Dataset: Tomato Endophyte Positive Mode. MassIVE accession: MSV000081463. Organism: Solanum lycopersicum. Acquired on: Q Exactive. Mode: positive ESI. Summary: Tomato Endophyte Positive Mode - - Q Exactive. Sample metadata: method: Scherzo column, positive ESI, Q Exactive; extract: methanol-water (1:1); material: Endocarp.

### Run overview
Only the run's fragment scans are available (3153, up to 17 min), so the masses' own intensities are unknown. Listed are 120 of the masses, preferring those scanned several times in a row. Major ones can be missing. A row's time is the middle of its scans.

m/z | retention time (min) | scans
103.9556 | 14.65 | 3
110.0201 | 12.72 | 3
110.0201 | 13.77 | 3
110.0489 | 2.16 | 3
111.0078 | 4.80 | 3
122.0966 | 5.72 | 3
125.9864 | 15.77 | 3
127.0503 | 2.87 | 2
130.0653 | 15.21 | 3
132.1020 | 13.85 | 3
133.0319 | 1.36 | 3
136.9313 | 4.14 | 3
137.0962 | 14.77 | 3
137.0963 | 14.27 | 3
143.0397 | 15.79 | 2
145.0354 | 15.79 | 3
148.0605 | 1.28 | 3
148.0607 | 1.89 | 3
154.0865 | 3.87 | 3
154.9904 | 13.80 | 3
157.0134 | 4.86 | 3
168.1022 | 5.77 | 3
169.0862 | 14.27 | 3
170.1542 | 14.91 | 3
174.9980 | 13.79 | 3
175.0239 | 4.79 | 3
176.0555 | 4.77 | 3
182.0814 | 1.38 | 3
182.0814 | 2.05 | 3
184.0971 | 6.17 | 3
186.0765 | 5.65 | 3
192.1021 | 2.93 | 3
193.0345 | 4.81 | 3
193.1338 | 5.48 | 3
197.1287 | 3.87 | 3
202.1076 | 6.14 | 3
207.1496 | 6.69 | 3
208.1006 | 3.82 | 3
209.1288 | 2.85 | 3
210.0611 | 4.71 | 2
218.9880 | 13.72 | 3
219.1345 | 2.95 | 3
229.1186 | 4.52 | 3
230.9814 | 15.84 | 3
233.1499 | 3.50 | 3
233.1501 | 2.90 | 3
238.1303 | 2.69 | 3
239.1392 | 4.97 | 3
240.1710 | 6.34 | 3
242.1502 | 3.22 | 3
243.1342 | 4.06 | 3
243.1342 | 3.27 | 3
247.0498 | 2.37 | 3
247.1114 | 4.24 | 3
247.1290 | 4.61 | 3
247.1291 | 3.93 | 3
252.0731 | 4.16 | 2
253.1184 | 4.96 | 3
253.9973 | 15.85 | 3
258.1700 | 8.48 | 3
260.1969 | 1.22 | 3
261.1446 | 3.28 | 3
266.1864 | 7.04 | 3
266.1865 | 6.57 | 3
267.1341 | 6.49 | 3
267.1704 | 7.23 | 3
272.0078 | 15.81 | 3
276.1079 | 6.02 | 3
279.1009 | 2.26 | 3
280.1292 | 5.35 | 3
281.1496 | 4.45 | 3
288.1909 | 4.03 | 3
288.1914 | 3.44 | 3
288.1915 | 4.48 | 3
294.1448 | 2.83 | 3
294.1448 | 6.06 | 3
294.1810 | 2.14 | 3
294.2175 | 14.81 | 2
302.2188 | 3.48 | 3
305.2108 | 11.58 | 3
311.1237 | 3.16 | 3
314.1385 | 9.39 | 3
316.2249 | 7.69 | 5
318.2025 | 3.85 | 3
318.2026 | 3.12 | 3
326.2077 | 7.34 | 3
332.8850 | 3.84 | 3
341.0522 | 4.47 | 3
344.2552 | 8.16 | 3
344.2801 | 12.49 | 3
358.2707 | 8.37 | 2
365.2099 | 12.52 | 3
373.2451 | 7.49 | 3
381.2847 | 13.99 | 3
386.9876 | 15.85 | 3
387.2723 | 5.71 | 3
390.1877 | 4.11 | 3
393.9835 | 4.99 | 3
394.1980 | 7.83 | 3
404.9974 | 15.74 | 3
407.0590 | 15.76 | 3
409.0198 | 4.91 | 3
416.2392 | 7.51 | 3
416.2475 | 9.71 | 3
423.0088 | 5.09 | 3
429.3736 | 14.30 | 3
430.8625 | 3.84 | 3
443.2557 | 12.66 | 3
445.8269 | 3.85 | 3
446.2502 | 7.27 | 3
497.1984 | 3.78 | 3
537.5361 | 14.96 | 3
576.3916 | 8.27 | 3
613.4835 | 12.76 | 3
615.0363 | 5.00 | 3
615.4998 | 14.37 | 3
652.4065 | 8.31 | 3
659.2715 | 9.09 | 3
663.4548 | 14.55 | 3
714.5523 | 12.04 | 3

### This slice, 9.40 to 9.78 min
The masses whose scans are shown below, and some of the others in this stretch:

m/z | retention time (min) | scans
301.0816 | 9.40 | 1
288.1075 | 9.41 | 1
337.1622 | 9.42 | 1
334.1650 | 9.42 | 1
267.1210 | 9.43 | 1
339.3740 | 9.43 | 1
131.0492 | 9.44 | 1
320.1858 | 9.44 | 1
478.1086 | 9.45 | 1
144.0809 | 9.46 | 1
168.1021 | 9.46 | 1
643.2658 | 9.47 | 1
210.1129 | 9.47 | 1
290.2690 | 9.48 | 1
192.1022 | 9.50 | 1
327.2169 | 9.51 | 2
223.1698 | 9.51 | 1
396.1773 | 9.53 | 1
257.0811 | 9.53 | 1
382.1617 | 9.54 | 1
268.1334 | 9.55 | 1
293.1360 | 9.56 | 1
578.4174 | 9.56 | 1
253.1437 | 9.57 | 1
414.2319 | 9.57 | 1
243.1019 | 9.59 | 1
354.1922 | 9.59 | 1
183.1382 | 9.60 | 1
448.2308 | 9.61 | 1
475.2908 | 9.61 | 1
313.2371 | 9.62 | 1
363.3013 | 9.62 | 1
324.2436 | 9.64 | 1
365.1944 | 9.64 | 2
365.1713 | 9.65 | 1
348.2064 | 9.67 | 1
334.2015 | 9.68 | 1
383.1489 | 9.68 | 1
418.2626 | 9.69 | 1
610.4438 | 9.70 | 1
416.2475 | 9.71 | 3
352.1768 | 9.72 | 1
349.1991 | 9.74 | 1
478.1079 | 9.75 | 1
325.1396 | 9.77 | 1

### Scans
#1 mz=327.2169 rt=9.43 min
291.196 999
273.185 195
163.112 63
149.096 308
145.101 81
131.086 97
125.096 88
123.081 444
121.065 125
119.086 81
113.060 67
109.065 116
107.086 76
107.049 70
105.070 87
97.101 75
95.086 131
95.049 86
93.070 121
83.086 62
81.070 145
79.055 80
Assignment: Assigned ions: 291.196 C18H27O3+, 273.185 C18H25O2+, 149.096 C10H13O+, 123.081 C8H11O+. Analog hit: FA 18:2;O3 | [M+H-H2O]+ | delta +15.9949 | +O. 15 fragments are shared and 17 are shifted. That gives C18H31O5+. Most simply an extra oxygen (hydroxylated or oxidized form), position undetermined. Treat the relationship as a lead only.

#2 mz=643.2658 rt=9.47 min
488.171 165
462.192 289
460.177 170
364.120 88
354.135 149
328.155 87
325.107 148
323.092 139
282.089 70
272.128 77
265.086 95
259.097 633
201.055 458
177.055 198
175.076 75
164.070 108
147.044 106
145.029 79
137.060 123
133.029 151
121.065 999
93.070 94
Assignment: Ion C36H39N2O9+, likely [M+H]+ of C36H38N2O9; structure open. A better scan would help confirm this. (p = 0.89)

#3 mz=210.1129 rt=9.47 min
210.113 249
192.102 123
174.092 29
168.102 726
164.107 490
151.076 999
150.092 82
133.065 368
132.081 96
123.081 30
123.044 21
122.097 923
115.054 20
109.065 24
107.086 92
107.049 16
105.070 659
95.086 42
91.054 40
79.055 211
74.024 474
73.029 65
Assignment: Fragment formulas: 168.102 C9H14NO2+, 151.076 C9H11O2+, 122.097 C8H12N+. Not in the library, but it fragments like N-acetylphenylalanine (CC(=O)NC(Cc1ccccc1)C(=O)O) offset by +2.0157 = +H2. (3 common, 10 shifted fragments) Ion C11H16NO3+, neutral C11H15NO3. The link is tentative.

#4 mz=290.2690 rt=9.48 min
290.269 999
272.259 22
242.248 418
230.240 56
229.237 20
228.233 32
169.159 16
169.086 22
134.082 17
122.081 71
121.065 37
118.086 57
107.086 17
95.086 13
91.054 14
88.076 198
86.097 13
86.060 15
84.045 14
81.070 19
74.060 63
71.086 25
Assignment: Fragments: 242.248 C15H32NO+, 122.081 C4H12NO3+, 88.076 C4H10NO+, 74.060 C3H8NO+. Tentatively dodecyl-hydroxy-bis(2-hydroxyethyl)azanium, CCCCCCCCCCCC[N+](O)(CCO)CCO or a related isomer (C16H36NO3, [M]+). (p = 0.62)

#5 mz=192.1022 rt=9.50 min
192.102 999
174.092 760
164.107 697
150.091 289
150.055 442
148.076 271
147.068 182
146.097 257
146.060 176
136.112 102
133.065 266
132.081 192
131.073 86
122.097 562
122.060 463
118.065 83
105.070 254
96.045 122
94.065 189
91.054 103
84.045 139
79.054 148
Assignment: Assigned product ions: 174.092 C11H12NO+, 164.107 C10H14NO+. Ion formula C11H14NO2+; adduct and structure open. (p = 0.97)

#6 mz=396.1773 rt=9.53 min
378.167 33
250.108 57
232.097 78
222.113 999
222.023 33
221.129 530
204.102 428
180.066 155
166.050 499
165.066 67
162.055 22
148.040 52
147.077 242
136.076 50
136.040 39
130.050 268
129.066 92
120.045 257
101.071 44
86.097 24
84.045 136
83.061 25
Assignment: Assigned product ions: 222.113 C12H16NO3+, 221.129 C12H17N2O2+, 204.102 C12H14NO2+, 166.050 C8H8NO3+, 130.050 C5H8NO3+, 120.045 C7H6NO+. Ion C18H26N3O7+, likely [M+H]+ of C18H25N3O7; structure open. (p = 0.97) Class: Carboxylic acids and derivatives.

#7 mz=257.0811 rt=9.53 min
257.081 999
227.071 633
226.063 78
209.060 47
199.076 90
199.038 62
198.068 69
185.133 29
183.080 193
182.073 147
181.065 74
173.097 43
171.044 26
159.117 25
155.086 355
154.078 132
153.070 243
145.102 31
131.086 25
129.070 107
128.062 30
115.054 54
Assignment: Fragments: 227.071 C14H11O3+, 199.076 C13H11O2+, 183.080 C13H11O+, 155.086 C12H11+, 153.070 C12H9+, 129.070 C10H9+. Ion formula C15H13O4+; adduct and structure open. (p = 0.99)

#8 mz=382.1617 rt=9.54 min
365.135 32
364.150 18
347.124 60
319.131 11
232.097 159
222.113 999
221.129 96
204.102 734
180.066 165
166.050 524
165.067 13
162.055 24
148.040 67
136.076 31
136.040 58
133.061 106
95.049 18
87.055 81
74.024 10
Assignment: Candidate ion formulas, none certain: C17H24N3O7+, score 0.90. The first would be C17H23N3O7 as [M+H]+. Under C17H24N3O7+: fragment formulas: 222.113 C12H16NO3+, 204.102 C12H14NO2+. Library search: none.

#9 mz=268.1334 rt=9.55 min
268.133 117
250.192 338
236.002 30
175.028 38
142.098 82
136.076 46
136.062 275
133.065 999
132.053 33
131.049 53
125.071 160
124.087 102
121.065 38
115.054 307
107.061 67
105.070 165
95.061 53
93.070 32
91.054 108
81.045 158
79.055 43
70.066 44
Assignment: Fragments: 133.065 C9H9O+, 115.054 C9H7+. Ion formula C17H18NO2+; adduct and structure open. (p = 0.97)

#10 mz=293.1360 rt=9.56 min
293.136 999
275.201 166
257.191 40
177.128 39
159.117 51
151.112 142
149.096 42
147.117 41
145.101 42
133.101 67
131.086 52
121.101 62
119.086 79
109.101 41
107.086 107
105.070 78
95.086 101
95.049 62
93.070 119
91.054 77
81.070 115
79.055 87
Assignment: Ion formula C14H22NaO5+; adduct and structure open. This ion alone may not settle the call. (p = 0.97)

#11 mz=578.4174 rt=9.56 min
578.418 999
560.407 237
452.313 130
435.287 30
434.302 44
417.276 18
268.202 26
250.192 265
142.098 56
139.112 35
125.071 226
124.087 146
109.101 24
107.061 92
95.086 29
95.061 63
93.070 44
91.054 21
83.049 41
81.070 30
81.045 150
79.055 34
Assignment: Neutral losses: H2O to 560.407. Assigned product ions: 560.407 C32H54N3O5+, 250.192 C14H24N3O+, 125.071 C6H9N2O+. Ion formula probably C32H56N3O6+. (p = 0.59)

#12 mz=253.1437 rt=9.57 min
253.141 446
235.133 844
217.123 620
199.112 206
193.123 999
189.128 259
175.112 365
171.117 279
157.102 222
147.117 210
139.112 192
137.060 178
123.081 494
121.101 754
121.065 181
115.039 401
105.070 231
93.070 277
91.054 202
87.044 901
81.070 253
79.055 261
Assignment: Fragments: 235.133 C14H19O3+, 193.123 C12H17O2+, 87.044 C4H7O2+. Ion formula C14H21O4+; adduct and structure open. (p = 1.00)

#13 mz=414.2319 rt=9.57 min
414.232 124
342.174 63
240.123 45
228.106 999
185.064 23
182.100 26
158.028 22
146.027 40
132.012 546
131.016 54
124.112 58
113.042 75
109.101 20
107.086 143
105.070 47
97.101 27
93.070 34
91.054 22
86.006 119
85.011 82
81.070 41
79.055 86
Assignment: Ion C21H36NO5S+, likely [M+H]+ of C21H35NO5S; structure open. A better scan would help confirm this. (p = 0.72).
Structure candidates for C21H35NO5S [M+H]+, most likely first:
  CCC=CCC=CC(CC(=O)CCCCCCCC(=O)O)SCC(N)C(=O)O (in silico) 0.12
  not listed 0.88

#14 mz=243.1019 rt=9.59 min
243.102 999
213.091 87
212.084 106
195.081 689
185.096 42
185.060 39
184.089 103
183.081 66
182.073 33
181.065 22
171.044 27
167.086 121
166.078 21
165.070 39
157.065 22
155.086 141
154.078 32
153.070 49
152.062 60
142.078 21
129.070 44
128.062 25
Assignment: Assigned ions: 195.081 C14H11O+, 167.086 C13H11+, 155.086 C12H11+. Ion formula C15H15O3+; adduct and structure open. (p = 0.99)

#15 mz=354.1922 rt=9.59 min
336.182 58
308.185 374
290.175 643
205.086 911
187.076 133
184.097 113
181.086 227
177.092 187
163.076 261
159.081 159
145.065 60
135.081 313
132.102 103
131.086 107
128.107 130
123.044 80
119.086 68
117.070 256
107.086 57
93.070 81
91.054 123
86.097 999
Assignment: Neutral losses: CH2O2 + H2O to 290.175. Assigned ions: 308.185 C17H26NO4+, 290.175 C17H24NO3+, 205.086 C12H13O3+, 163.076 C10H11O2+, 135.081 C9H11O+, 86.097 C5H12N+. Tentatively CCC(C)C(NC(=O)CC1CCC(=O)C1CC=CCC(=O)O)C(=O)O or a related isomer (C18H27NO6, [M+H]+). (p = 0.51). Class: Carboxylic acids and derivatives.
Structure candidates for C18H27NO6 [M+H]+, most likely first:
  CCC(C)C(NC(=O)CC1CCC(=O)C1CC=CCC(=O)O)C(=O)O 0.21
  not listed 0.79

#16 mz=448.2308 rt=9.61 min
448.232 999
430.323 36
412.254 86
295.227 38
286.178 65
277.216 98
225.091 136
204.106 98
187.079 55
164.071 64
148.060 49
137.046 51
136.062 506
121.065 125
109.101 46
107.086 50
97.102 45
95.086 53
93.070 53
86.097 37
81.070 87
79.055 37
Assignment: Neutral losses: HCl to 412.254, C6H10O5 to 286.178. Fragments with one fitting formula: 136.062 C5H6N5+, 121.065 C8H9O+, 95.086 C7H11+, 93.070 C7H9+, 81.070 C6H9+. Possible markers: 136.062 (protonated adenine). No formula scored well. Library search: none.

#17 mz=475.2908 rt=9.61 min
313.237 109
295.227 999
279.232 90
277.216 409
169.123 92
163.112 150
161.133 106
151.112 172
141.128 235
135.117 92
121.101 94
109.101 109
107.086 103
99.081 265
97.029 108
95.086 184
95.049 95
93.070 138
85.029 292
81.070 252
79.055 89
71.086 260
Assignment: Neutral losses: C6H10O5 to 313.237, C6H12O6 to 295.227. Assigned ions: 295.227 C18H31O3+, 277.216 C18H29O2+, 99.081 C6H11O+, 85.029 C4H5O2+, 81.070 C6H9+, 71.086 C5H11+. Ion formula probably C24H43O9+. (p = 0.76)

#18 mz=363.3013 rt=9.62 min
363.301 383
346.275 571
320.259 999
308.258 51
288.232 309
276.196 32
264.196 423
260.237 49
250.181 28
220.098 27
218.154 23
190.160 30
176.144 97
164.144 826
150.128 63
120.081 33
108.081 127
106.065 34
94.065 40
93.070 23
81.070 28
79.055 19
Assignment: Neutral losses: NH3 to 346.275. Ion formula probably C22H39N2O2+. A better scan would help confirm this. (p = 0.78)

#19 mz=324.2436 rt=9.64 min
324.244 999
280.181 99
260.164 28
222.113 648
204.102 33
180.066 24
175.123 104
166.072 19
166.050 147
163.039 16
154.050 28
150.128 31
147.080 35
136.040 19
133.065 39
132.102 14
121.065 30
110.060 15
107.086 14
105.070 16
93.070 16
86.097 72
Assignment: Assigned ions: 280.181 C18H22N3+, 175.123 C11H15N2+, 86.097 C5H12N+. Ion formula probably C21H30N3+.

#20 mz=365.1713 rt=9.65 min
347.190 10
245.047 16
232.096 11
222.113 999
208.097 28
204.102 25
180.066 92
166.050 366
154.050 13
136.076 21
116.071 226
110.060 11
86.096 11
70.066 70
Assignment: Assigned product ions: 222.113 C12H16NO3+, 180.066 C9H10NO3+, 166.050 C8H8NO3+, 116.071 C5H10NO2+. Ion C18H25N2O6+, likely [M+H]+ of C18H24N2O6; structure open. (p = 0.76) Class: Carboxylic acids and derivatives.

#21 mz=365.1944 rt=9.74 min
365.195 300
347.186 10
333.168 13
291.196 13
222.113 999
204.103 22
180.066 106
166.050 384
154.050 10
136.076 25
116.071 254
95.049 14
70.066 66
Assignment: Ion formula probably C18H30NaO6+. A better scan would help confirm this. Some main peaks are unassigned, so the spectrum may be mixed.

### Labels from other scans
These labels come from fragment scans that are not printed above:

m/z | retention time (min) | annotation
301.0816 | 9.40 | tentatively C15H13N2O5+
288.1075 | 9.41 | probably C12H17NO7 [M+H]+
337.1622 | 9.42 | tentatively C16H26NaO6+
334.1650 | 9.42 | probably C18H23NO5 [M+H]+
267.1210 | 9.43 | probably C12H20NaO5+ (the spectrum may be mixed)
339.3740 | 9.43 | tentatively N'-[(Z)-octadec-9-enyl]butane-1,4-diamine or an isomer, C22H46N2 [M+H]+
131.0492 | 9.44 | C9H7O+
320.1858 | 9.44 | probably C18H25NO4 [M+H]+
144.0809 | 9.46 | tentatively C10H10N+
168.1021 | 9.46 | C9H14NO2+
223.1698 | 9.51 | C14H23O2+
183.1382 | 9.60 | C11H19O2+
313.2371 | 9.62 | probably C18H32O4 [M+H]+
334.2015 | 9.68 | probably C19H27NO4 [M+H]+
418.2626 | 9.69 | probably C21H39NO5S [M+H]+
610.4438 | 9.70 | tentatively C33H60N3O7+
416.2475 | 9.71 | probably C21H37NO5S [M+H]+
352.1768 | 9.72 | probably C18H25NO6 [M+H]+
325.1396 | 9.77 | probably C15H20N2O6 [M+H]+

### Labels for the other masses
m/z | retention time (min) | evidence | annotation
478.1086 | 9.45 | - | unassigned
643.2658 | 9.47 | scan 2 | probably C36H38N2O9 [M+H]+
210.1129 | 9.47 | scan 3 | C11H16NO3+
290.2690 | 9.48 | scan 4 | tentatively dodecyl-hydroxy-bis(2-hydroxyethyl)azanium or an isomer, C16H36NO3 [M]+, usually a lab contaminant
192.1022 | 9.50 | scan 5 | C11H14NO2+
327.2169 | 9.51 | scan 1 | C18H31O5+
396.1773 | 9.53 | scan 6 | probably C18H25N3O7 [M+H]+
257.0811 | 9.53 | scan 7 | C15H13O4+
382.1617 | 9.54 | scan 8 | unassigned
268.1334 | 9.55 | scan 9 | C17H18NO2+
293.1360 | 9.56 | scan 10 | probably C14H22NaO5+
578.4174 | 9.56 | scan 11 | tentatively C32H56N3O6+
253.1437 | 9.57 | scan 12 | C14H21O4+
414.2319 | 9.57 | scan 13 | probably C21H35NO5S [M+H]+
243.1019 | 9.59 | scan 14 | C15H15O3+
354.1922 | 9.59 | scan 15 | tentatively CCC(C)C(NC(=O)CC1CCC(=O)C1CC=CCC(=O)O)C(=O)O or an isomer, C18H27NO6 [M+H]+
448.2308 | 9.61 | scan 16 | unassigned
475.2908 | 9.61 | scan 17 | tentatively C24H43O9+
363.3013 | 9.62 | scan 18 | tentatively C22H39N2O2+
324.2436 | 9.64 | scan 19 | tentatively C21H30N3+
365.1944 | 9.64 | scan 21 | tentatively C18H30NaO6+ (the spectrum may be mixed)
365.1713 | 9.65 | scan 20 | probably C18H24N2O6 [M+H]+
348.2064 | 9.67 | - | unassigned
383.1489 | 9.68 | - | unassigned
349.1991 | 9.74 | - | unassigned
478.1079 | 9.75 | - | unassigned